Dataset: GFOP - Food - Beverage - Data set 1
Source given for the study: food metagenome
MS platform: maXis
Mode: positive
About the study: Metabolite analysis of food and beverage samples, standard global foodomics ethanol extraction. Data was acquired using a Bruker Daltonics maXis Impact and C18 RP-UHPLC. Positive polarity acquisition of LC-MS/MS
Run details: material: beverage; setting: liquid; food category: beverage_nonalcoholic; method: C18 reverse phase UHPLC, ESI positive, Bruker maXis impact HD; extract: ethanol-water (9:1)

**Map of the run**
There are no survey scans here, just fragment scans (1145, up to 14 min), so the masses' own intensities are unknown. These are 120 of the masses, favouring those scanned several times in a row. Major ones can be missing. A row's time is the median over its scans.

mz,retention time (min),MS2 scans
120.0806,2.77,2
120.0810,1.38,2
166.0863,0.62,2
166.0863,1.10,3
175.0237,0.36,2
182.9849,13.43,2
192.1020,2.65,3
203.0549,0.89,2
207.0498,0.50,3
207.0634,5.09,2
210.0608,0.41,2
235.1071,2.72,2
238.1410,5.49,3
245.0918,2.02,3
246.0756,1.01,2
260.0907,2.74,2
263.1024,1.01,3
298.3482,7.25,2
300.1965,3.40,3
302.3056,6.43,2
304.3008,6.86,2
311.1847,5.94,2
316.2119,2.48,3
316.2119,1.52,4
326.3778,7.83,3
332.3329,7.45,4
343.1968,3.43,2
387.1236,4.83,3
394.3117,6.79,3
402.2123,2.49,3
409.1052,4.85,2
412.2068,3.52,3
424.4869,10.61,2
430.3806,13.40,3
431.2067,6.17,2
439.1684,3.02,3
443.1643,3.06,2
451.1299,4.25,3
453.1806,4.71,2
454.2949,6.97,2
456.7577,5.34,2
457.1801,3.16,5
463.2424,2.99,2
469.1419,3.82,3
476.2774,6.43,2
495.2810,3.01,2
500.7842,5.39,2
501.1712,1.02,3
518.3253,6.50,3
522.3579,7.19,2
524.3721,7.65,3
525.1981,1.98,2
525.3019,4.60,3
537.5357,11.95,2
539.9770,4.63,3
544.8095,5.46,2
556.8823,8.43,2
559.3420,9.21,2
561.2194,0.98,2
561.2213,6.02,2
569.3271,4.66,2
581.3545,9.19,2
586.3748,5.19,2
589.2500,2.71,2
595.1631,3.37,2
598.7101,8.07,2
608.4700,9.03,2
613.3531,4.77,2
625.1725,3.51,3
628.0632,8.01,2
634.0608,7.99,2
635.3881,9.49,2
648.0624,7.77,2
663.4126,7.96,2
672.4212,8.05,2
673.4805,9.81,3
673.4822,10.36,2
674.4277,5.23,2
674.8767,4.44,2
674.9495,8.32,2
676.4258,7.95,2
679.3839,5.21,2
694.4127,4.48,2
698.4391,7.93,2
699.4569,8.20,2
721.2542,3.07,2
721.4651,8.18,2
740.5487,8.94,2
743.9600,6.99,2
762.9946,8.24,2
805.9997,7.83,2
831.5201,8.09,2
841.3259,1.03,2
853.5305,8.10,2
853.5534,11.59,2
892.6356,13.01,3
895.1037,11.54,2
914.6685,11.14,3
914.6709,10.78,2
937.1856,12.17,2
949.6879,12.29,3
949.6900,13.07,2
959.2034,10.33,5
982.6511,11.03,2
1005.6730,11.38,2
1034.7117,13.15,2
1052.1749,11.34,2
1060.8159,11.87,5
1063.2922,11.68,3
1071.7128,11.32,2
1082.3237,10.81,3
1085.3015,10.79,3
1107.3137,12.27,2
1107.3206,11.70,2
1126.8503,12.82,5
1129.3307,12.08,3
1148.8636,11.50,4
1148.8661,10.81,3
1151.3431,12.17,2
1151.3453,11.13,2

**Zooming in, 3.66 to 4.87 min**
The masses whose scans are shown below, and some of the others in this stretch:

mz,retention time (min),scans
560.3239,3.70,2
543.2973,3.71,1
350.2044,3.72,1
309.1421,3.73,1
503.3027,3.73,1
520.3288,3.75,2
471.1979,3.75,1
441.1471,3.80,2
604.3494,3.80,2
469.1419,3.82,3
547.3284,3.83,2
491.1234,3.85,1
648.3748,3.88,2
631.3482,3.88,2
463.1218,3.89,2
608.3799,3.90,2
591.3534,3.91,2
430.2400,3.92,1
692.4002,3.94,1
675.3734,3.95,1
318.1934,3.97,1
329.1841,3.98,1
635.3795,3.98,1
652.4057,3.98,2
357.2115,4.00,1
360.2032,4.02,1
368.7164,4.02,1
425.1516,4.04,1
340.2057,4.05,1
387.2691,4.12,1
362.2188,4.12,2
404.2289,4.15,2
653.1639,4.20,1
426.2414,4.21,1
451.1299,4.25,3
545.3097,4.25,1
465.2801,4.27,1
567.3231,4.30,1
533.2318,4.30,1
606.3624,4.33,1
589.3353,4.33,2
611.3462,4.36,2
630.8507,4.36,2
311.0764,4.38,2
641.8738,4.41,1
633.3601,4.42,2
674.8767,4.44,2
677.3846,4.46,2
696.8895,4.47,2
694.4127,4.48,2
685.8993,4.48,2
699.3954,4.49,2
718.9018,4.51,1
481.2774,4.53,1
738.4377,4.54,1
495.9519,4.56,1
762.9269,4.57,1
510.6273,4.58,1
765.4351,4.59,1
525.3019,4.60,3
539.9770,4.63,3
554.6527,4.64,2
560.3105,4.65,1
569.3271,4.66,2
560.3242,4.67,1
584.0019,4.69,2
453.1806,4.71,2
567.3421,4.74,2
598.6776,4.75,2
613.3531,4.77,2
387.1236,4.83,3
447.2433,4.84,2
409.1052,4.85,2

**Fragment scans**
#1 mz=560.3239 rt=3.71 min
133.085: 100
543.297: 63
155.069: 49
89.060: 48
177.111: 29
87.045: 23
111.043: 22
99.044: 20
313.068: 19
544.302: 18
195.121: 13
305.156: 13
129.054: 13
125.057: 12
Losses from the precursor: NH3 to 543.297. C24H50NO13+; most likely C24H46O13 as [M+NH4]+. No structure assigned. This scan alone may not settle the call. (p = 0.88)

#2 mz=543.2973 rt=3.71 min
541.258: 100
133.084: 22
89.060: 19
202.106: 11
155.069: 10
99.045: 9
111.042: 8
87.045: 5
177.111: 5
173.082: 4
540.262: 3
Elutes with scan 1, and together they fit one molecule, C24H46O13, as [M+NH4]+ there and [M+H]+ here. That would make the ion C24H47O13+.

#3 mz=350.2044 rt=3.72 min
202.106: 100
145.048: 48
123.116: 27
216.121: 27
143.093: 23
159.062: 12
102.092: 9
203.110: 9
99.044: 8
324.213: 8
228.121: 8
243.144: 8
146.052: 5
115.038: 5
[M+H]+ of C18H27N3O4; a weak lead is Ile-Ala-Phe, CCC(C)C(N)C(=O)NC(C)C(=O)NC(Cc1ccccc1)C(=O)O or something close to it. This scan alone may not settle the call. (p = 0.57)

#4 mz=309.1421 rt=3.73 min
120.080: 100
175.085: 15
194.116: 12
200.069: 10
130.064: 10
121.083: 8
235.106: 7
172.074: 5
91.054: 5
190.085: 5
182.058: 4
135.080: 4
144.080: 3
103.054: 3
Fragment formulas: 175.085 C10H11N2O+, 120.080 C8H10N+. [M+H]+ of C15H20N2O5; probably CCOC(=O)C(Cc1ccccc1)NC(=O)C(N)CC(=O)O or a near isomer. (p = 0.72) Likely class: Carboxylic acids and derivatives.

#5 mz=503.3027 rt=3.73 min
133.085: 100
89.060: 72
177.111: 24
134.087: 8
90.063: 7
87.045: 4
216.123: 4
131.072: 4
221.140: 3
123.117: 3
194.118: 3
Likely undecaethylene glycol, OCCOCCOCCOCCOCCOCCOCCOCCOCCOCCOCCO (C22H46O12, [M+H]+). (p = 0.85). Likely class: Organooxygen compounds. This scan alone may not settle the call.
Chance of each structure for C22H46O12 [M+H]+: 0.85 undecaethylene glycol, OCCOCCOCCOCCOCCOCCOCCOCCOCCOCCOCCO | 0.15 other

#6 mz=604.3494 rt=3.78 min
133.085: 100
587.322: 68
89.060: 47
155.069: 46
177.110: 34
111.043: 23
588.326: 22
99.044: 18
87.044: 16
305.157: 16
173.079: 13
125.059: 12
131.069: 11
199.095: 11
Losses from the precursor: NH3 to 587.322. C26H54NO14+; most likely C26H50O14 as [M+NH4]+. No structure assigned. This scan alone may not settle the call. (p = 0.86)

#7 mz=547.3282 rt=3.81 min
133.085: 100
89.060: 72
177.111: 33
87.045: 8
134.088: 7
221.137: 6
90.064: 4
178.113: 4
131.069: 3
Peaks explained: 221.137 C10H21O5+, 89.060 C4H9O2+, 87.045 C4H7O2+. Likely dodecaethylene glycol, OCCOCCOCCOCCOCCOCCOCCOCCOCCOCCOCCOCCO (C24H50O13, [M+H]+). (p = 0.83). Likely class: Organooxygen compounds.
Chance of each structure for C24H50O13 [M+H]+: 0.83 dodecaethylene glycol, OCCOCCOCCOCCOCCOCCOCCOCCOCCOCCOCCOCCO | 0.17 other

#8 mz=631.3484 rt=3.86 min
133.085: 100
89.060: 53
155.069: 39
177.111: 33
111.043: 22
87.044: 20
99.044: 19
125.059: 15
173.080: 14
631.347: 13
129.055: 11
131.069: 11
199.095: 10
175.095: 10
Best ion formula, uncertain: C28H55O15+. This scan alone may not settle the call. (p = 0.71)

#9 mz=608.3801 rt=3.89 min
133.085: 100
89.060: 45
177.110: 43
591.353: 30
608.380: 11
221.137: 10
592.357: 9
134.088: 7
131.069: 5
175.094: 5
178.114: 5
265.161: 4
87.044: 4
Losses from the precursor: NH3 to 591.353. Tentatively HO-PEG13-OH, OCCOCCOCCOCCOCCOCCOCCOCCOCCOCCOCCOCCOCCO (C26H54O14, [M+NH4]+). This scan alone may not settle the call. (p = 0.66).
Chance of each structure for C26H54O14 [M+NH4]+: 0.66 HO-PEG13-OH, OCCOCCOCCOCCOCCOCCOCCOCCOCCOCCOCCOCCOCCO | 0.34 other

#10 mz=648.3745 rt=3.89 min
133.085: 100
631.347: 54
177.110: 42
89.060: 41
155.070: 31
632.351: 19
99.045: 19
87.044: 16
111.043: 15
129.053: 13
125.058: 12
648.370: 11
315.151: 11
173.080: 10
Losses from the precursor: NH3 to 631.347. C28H58NO15+; most likely C28H54O15 as [M+NH4]+. No structure assigned. This scan alone may not settle the call. (p = 0.80).
Chance of each structure for C28H54O15 [M+NH4]+: 0.09 O=C(O)CCCCC(=O)OCCOCCOCCOCCOCCOCCOCCOCCOCCOCCOCCO | 0.04 O=C(CCCCC(=O)OCCOCCOCCOCCOCCOCCO)OCCOCCOCCOCCOCCO (in silico) | 0.04 OCCOCCOCCOCCOCCOCCOC1COC2C(OCCOCCOCCOCCOCCO)COC12 (in silico) | 0.83 other

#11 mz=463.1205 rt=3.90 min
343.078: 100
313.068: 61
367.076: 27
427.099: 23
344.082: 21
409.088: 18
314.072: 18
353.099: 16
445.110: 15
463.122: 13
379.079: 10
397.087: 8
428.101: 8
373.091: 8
Losses from the precursor: H2O to 445.110, 2 H2O to 427.099, 3 H2O to 409.088. Best ion formula, uncertain: C22H23O11+. (p = 0.89) Likely class: Flavonoids. This scan alone may not settle the call.

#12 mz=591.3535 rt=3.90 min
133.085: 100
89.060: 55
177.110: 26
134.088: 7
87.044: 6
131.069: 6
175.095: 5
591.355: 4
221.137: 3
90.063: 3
Appears at about the same time as scan 9, and the two masses fit one molecule, C26H54O14, as [M+NH4]+ there and [M+H]+ here. So this ion is probably C26H55O14+.

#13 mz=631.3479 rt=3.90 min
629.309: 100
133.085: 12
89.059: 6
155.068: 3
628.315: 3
Comes out with scan 10, and together they fit one molecule, C28H54O15, as [M+NH4]+ there and [M+H]+ here. That would make the ion C28H55O15+.

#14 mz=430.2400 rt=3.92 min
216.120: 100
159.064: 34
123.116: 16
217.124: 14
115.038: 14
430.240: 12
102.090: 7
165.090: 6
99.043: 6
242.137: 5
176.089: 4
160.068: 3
Assigned product ions: 159.064 C7H11O4+, 123.116 C9H15+, 115.038 C5H7O3+. Composition C21H36NO8+; not identified further. Much of the strong signal is not assigned to this ion.

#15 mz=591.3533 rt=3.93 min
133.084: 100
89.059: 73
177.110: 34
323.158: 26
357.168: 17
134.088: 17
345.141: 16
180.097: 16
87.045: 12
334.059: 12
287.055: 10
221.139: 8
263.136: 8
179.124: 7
Comes out with scan 9, and the two masses fit one molecule, C26H54O14, as [M+NH4]+ there and [M+H]+ here. That would make the ion C26H55O14+.

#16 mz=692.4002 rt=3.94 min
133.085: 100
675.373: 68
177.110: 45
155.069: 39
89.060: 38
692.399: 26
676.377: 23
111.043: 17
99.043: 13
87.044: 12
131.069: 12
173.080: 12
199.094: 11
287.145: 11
Losses from the precursor: NH3 to 675.373. Peaks explained: 675.373 C30H59O16+, 155.069 C8H11O3+, 89.060 C4H9O2+. Best ion formula, uncertain: C30H62NO16+. (p = 0.52)

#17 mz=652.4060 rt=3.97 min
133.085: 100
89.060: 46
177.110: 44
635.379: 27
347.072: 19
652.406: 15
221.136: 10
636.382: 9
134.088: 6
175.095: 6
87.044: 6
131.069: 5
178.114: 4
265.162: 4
Losses from the precursor: NH3 to 635.379. Best ion formula, uncertain: C28H62NO15+. This scan alone may not settle the call. (p = 0.58).
Chance of each structure for C28H58O15 [M+NH4]+: 0.47 HO-PEG14-OH, OCCOCCOCCOCCOCCOCCOCCOCCOCCOCCOCCOCCOCCOCCO | 0.53 other

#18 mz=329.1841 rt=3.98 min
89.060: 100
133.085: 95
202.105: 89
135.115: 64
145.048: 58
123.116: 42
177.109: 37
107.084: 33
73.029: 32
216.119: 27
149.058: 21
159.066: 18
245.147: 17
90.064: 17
Best ion formula, uncertain: C19H25N2O3+. This scan alone may not settle the call. (p = 0.69).
Chance of each structure for C19H25N2O3 [M]+: 0.13 C[N+](C)(C)CCOC(=O)c1ccc(NCc2ccccc2O)cc1 (in silico) | 0.87 other

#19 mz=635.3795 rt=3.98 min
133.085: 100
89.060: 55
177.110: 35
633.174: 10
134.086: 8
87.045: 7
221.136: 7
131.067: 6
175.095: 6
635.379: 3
Best ion formula, uncertain: C28H59O15+. Another ion of the same compound would help confirm this. (p = 0.81)

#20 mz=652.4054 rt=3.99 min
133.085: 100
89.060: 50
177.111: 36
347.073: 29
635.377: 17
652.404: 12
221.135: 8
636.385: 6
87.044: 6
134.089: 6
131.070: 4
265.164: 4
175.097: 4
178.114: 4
Losses from the precursor: NH3 to 635.377. Best ion formula, uncertain: C28H62NO15+. This scan alone may not settle the call. (p = 0.55).
Chance of each structure for C28H58O15 [M+NH4]+: 0.39 HO-PEG14-OH, OCCOCCOCCOCCOCCOCCOCCOCCOCCOCCOCCOCCOCCOCCO | 0.61 other

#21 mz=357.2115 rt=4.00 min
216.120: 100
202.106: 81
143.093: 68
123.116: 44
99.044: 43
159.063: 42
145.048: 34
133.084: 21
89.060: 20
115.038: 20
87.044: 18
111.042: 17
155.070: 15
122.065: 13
Probably not a sample metabolite as such: magnesium adduct ion, MgC17H34N2O2Cl+. (p = 0.51)

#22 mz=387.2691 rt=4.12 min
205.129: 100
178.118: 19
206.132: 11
Composition C20H36N4NaO2+; not identified further. (p = 0.98)

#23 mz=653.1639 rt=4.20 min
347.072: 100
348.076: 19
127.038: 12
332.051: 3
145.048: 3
Composition C29H33O17+; not identified further. (p = 1.00)

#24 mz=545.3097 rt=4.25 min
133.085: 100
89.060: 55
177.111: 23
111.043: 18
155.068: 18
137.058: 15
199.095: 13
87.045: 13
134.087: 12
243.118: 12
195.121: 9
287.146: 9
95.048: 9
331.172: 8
Best ion formula, uncertain: C27H41N6O6+. This scan alone may not settle the call. (p = 0.65).
Chance of each structure for C27H40N6O6 [M+H]+: 0.06 CC(C)CC(NC(=O)C(NC(=O)C(CCC(N)=O)NC(=O)C(N)Cc1c[nH]c2ccccc12)C(C)C)C(=O)O (in silico) | 0.04 CCC(C)C(NC(=O)C(NC(=O)C(CCC(N)=O)NC(=O)C(N)Cc1c[nH]c2ccccc12)C(C)C)C(=O)O (in silico) | 0.90 other

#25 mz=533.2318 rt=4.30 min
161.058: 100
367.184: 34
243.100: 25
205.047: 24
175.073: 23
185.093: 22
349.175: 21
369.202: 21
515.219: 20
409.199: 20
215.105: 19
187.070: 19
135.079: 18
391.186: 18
Losses from the precursor: H2O to 515.219. Fragments: 205.047 C6H9N2O6+, 185.093 C8H13N2O3+, 175.073 C6H11N2O4+, 161.058 C10H9O2+. Best ion formula, uncertain: C30H33N2O7+. (p = 0.59).
Chance of each structure for C30H32N2O7 [M+H]+: 0.40 COc1ccc(C2C(C(=O)Nc3ccccc3OC)C(=O)CC(C)(O)C2C(=O)Nc2ccccc2OC)cc1 | 0.60 other

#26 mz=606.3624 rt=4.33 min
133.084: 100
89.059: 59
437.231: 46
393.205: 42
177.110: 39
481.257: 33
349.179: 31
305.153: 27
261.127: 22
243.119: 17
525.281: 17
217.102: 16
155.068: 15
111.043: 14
Best ion formula, uncertain: C26H56NO14+. The call may need more than this one scan. (p = 0.54)

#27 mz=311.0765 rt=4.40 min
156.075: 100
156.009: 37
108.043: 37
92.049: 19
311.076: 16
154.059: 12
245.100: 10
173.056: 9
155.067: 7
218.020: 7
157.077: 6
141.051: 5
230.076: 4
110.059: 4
Fragment formulas: 173.056 C6H9N2O4+, 92.049 C6H6N+. Likely Sulfadimethoxine, COc1cc(NS(=O)(=O)c2ccc(N)cc2)nc(OC)n1 (C12H14N4O4S, [M+H]+). Much of the strong signal is not assigned to this ion.

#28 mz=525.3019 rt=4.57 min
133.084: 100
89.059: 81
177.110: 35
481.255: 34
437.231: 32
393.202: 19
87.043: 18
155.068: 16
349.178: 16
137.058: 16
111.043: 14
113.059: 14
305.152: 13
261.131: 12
Best ion formula, uncertain: C29H41N4O5+. This scan alone may not settle the call. (p = 0.64)

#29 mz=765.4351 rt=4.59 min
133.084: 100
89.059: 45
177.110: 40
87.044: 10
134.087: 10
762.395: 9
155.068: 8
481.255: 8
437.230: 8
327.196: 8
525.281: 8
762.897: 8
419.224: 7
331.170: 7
Best ion formula, uncertain: C41H65O13+. This scan alone may not settle the call. (p = 0.65)

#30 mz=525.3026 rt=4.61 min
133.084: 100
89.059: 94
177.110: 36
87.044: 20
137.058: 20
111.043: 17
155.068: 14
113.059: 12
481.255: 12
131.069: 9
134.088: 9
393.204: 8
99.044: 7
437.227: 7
Best ion formula, uncertain: C29H41N4O5+. This scan alone may not settle the call. (p = 0.67)

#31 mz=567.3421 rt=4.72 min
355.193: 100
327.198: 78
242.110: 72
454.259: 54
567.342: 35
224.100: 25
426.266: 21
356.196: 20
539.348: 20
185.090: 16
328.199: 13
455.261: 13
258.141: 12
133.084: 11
Fragment formulas: 454.259 C22H36N3O7+, 355.193 C11H27N6O7+, 242.110 C5H16N5O6+. C27H47N6O7+; most likely C27H46N6O7 as [M+H]+. No structure assigned. (p = 0.98). Likely class: Carboxylic acids and derivatives.
Chance of each structure for C27H46N6O7 [M+H]+: 0.09 Cyclo(glycylleucylvalylleucylprolylseryl), CC(C)CC1N=C(O)C(C(C)C)N=C(O)C(CC(C)C)N=C(O)CN=C(O)C(CO)N=C(O)C2CCCN2C1=O | 0.06 CCC(C)C1NC(=O)CNC(=O)C(CO)NC(=O)C2CCCN2C(=O)C(C(C)CC)NC(=O)C(C(C)C)NC1=O (in silico) | 0.85 other

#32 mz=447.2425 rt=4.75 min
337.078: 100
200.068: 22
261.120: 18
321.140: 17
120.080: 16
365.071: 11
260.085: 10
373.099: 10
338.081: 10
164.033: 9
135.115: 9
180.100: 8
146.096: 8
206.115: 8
Best ion formula, uncertain: C26H31N4O3+. This scan alone may not settle the call. Much of the strong signal is not assigned to this ion.

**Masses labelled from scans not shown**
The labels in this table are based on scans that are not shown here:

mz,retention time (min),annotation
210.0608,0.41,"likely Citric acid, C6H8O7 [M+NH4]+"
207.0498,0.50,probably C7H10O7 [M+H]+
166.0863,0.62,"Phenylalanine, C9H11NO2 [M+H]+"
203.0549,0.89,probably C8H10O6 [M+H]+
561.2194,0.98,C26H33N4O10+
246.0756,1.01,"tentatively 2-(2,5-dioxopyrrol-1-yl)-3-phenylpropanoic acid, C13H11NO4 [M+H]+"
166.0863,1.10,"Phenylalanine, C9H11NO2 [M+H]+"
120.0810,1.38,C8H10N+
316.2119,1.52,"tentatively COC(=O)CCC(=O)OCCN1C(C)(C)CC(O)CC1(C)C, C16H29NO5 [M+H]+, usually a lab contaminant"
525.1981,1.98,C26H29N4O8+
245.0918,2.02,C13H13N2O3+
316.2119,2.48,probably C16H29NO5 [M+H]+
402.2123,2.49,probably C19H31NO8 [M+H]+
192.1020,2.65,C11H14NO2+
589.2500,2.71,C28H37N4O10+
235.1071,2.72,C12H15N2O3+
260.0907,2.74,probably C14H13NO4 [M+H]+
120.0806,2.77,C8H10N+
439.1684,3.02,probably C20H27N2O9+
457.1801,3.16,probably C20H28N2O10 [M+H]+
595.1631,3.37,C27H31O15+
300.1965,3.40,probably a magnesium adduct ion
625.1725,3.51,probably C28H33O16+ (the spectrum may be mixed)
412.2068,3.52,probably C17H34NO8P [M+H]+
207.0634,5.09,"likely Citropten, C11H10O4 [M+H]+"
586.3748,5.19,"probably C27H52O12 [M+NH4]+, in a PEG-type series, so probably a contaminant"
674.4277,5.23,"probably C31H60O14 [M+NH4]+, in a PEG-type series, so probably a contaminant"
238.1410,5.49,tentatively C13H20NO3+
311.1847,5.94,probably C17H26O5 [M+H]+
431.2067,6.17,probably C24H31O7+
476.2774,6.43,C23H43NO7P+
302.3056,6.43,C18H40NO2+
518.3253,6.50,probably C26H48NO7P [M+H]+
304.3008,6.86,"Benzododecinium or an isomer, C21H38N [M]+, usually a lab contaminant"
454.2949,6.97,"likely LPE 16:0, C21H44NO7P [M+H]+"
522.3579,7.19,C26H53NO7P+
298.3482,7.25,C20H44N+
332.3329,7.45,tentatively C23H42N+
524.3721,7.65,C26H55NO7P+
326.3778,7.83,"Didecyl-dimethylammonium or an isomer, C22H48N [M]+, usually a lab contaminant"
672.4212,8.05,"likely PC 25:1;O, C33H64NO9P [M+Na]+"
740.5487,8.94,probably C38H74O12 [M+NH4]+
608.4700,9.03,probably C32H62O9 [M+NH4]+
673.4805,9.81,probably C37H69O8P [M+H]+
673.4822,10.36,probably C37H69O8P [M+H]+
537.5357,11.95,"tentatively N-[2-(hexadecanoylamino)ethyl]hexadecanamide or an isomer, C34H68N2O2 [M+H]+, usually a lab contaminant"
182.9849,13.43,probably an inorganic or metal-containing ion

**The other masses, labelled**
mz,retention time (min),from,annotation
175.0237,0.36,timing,probably [M+H-H2O]+ of the molecule that gives 210.0608 (likely Citric acid)
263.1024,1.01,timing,probably [M+NH4]+ of the molecule that gives 246.0756 (C13H11NO4)
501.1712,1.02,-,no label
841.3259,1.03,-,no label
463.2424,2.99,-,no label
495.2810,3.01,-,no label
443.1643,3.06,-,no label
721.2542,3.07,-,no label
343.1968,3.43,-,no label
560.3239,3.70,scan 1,"probably C24H46O13 [M+NH4]+, in a PEG-type series, so probably a contaminant"
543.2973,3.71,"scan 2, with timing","probably [M+H]+ of the molecule that gives 560.3239 (C24H46O13), in a PEG-type series, so probably a contaminant"
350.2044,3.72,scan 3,"tentatively Ile-Ala-Phe or an isomer, C18H27N3O4 [M+H]+"
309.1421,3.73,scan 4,"likely CCOC(=O)C(Cc1ccccc1)NC(=O)C(N)CC(=O)O or an isomer, C15H20N2O5 [M+H]+"
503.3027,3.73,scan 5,"likely undecaethylene glycol, C22H46O12 [M+H]+, usually a lab contaminant"
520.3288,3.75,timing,"probably [M+NH4]+ of the molecule that gives 503.3027 (likely undecaethylene glycol), usually a lab contaminant"
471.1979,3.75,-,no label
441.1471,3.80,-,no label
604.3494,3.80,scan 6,"probably C26H50O14 [M+NH4]+, in a PEG-type series, so probably a contaminant"
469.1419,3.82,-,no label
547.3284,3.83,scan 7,"likely dodecaethylene glycol, C24H50O13 [M+H]+, usually a lab contaminant"
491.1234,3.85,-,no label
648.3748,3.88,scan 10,"probably C28H54O15 [M+NH4]+, in a PEG-type series, so probably a contaminant"
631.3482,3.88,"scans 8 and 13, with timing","probably [M+H]+ of the molecule that gives 648.3748 (C28H54O15), in a PEG-type series, so probably a contaminant"
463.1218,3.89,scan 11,tentatively C22H23O11+
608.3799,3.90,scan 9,"tentatively HO-PEG13-OH, C26H54O14 [M+NH4]+, usually a lab contaminant"
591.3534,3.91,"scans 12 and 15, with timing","probably [M+H]+ of the molecule that gives 608.3799 (tentatively HO-PEG13-OH), usually a lab contaminant"
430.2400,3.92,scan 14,probably C21H36NO8+ (the spectrum may be mixed)
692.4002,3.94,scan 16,"tentatively C30H62NO16+, in a PEG-type series, so probably a contaminant"
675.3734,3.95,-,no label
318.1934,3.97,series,"probably an ethoxylated polymer, one of a series 44.026 Da apart in neutral mass"
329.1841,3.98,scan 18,tentatively C19H25N2O3+
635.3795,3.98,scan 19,tentatively C28H59O15+
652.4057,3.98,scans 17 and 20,tentatively C28H62NO15+
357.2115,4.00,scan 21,probably a magnesium adduct ion
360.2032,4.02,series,"probably an ethoxylated polymer, one of a series 44.026 Da apart in neutral mass"
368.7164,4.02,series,"probably an ethoxylated polymer, one of a series 44.026 Da apart in neutral mass"
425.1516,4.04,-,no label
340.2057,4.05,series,"probably an ethoxylated polymer, one of a series 44.026 Da apart in neutral mass"
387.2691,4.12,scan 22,C20H36N4NaO2+
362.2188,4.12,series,"probably an ethoxylated polymer, one of a series 44.026 Da apart in neutral mass"
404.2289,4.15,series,"probably an ethoxylated polymer, one of a series 44.026 Da apart in neutral mass"
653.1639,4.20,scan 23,C29H33O17+
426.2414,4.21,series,"probably an ethoxylated polymer, one of a series 44.026 Da apart in neutral mass"
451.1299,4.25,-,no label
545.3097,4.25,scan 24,tentatively C27H41N6O6+
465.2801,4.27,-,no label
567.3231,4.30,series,"probably an ethoxylated polymer, one of a series 44.026 Da apart in neutral mass"
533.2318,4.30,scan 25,tentatively C30H33N2O7+
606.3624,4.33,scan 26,"tentatively C26H56NO14+, in a PEG-type series, so probably a contaminant"
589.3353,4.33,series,"probably an ethoxylated polymer, one of a series 44.026 Da apart in neutral mass"
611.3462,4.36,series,"probably an ethoxylated polymer, one of a series 44.026 Da apart in neutral mass"
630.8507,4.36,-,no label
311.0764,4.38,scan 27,"likely Sulfadimethoxine, C12H14N4O4S [M+H]+ (the spectrum may be mixed), often an added standard"
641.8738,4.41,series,"probably an ethoxylated polymer, one of a series 44.026 Da apart in neutral mass"
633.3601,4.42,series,"probably an ethoxylated polymer, one of a series 44.026 Da apart in neutral mass"
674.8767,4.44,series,"probably an ethoxylated polymer, one of a series 44.026 Da apart in neutral mass"
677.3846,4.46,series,"probably an ethoxylated polymer, one of a series 44.026 Da apart in neutral mass"
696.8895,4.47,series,"probably an ethoxylated polymer, one of a series 44.026 Da apart in neutral mass"
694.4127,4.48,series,"probably an ethoxylated polymer, one of a series 44.026 Da apart in neutral mass"
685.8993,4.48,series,"probably an ethoxylated polymer, one of a series 44.026 Da apart in neutral mass"
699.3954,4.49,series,"probably an ethoxylated polymer, one of a series 44.026 Da apart in neutral mass"
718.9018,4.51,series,"probably an ethoxylated polymer, one of a series 44.026 Da apart in neutral mass"
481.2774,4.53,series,"probably an ethoxylated polymer, one of a series 44.026 Da apart in neutral mass"
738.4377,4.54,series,"probably an ethoxylated polymer, one of a series 44.026 Da apart in neutral mass"
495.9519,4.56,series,"probably an ethoxylated polymer, one of a series 44.026 Da apart in neutral mass"
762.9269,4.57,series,"probably an ethoxylated polymer, one of a series 44.026 Da apart in neutral mass"
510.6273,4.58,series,"probably an ethoxylated polymer, one of a series 44.026 Da apart in neutral mass"
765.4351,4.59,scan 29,"tentatively C41H65O13+, in a PEG-type series, so probably a contaminant"
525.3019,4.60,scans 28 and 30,tentatively C29H41N4O5+
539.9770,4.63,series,"probably an ethoxylated polymer, one of a series 44.026 Da apart in neutral mass"
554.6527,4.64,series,"probably an ethoxylated polymer, one of a series 44.026 Da apart in neutral mass"
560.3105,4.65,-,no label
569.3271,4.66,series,"probably an ethoxylated polymer, one of a series 44.026 Da apart in neutral mass"
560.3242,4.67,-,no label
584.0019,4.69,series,"probably an ethoxylated polymer, one of a series 44.026 Da apart in neutral mass"
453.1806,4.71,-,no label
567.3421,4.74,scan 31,probably C27H46N6O7 [M+H]+
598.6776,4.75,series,"probably an ethoxylated polymer, one of a series 44.026 Da apart in neutral mass"
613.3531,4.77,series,"probably an ethoxylated polymer, one of a series 44.026 Da apart in neutral mass"
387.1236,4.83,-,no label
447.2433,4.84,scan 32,tentatively C26H31N4O3+ (the spectrum may be mixed)
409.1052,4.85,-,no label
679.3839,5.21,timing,"probably [M+Na]+ of the molecule that gives 674.4277 (C31H60O14), in a PEG-type series, so probably a contaminant"
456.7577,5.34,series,"probably an ethoxylated polymer, one of a series 44.026 Da apart in neutral mass"
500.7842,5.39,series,"probably an ethoxylated polymer, one of a series 44.026 Da apart in neutral mass"
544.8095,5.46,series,"probably an ethoxylated polymer, one of a series 44.026 Da apart in neutral mass"
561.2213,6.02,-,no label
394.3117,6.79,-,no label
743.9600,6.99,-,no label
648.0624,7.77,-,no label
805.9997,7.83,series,"probably an ethoxylated polymer, one of a series 44.026 Da apart in neutral mass"
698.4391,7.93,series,"probably an ethoxylated polymer, one of a series 44.026 Da apart in neutral mass"
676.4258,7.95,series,"probably an ethoxylated polymer, one of a series 44.026 Da apart in neutral mass"
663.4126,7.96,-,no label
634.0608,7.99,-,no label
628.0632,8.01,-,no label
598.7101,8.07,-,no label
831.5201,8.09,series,"probably an ethoxylated polymer, one of a series 44.026 Da apart in neutral mass"
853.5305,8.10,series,"probably an ethoxylated polymer, one of a series 44.026 Da apart in neutral mass"
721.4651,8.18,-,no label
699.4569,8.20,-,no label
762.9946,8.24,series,"probably an ethoxylated polymer, one of a series 44.026 Da apart in neutral mass"
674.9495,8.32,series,"probably an ethoxylated polymer, one of a series 44.026 Da apart in neutral mass"
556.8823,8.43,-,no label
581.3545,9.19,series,"probably an ethoxylated polymer, one of a series 44.026 Da apart in neutral mass"
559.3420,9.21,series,"probably an ethoxylated polymer, one of a series 44.026 Da apart in neutral mass"
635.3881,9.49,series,"probably an ethoxylated polymer, one of a series 44.026 Da apart in neutral mass"
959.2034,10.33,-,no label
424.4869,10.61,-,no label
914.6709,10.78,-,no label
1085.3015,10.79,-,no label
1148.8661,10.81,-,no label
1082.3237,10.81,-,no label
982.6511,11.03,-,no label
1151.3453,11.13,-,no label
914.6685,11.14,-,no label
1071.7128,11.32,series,"probably an ethoxylated polymer, one of a series 44.026 Da apart in neutral mass"
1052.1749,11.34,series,"probably an ethoxylated polymer, one of a series 44.026 Da apart in neutral mass"
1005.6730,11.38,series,"probably an ethoxylated polymer, one of a series 44.026 Da apart in neutral mass"
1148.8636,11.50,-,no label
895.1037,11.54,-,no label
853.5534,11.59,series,"probably an ethoxylated polymer, one of a series 44.026 Da apart in neutral mass"
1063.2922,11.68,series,"probably an ethoxylated polymer, one of a series 44.026 Da apart in neutral mass"
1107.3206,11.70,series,"probably an ethoxylated polymer, one of a series 44.026 Da apart in neutral mass"
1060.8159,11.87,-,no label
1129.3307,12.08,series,"probably an ethoxylated polymer, one of a series 44.026 Da apart in neutral mass"
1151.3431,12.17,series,"probably an ethoxylated polymer, one of a series 44.026 Da apart in neutral mass"
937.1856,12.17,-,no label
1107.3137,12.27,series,"probably an ethoxylated polymer, one of a series 44.026 Da apart in neutral mass"
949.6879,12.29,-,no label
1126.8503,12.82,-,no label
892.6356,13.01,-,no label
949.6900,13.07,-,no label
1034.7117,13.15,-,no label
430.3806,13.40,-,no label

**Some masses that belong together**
- At 0.41 min, 2 masses probably come from one molecule, likely Citric acid (C6H8O7): 210.0608 [M+NH4]+ and 175.0237 [M+H-H2O]+.
- At 1.01 min, 2 masses probably come from one molecule, tentatively 2-(2,5-dioxopyrrol-1-yl)-3-phenylpropanoic acid (C13H11NO4): 246.0756 [M+H]+ and 263.1024 [M+NH4]+.
- At 3.70 min, 2 masses probably come from one molecule, C24H46O13, in a PEG-type series, so probably a contaminant: 560.3239 [M+NH4]+ and 543.2973 [M+H]+.
- At 3.73 min, 2 masses probably come from one molecule, likely undecaethylene glycol (C22H46O12), usually a lab contaminant: 503.3027 [M+H]+ and 520.3288 [M+NH4]+.
- At 3.88 min, 2 masses probably come from one molecule, C28H54O15, in a PEG-type series, so probably a contaminant: 648.3748 [M+NH4]+ and 631.3482 [M+H]+.
- At 3.90 min, 2 masses probably come from one molecule, tentatively HO-PEG13-OH (C26H54O14), usually a lab contaminant: 608.3799 [M+NH4]+ and 591.3534 [M+H]+.
- At 5.23 min, 2 masses probably come from one molecule, C31H60O14, in a PEG-type series, so probably a contaminant: 674.4277 [M+NH4]+ and 679.3839 [M+Na]+.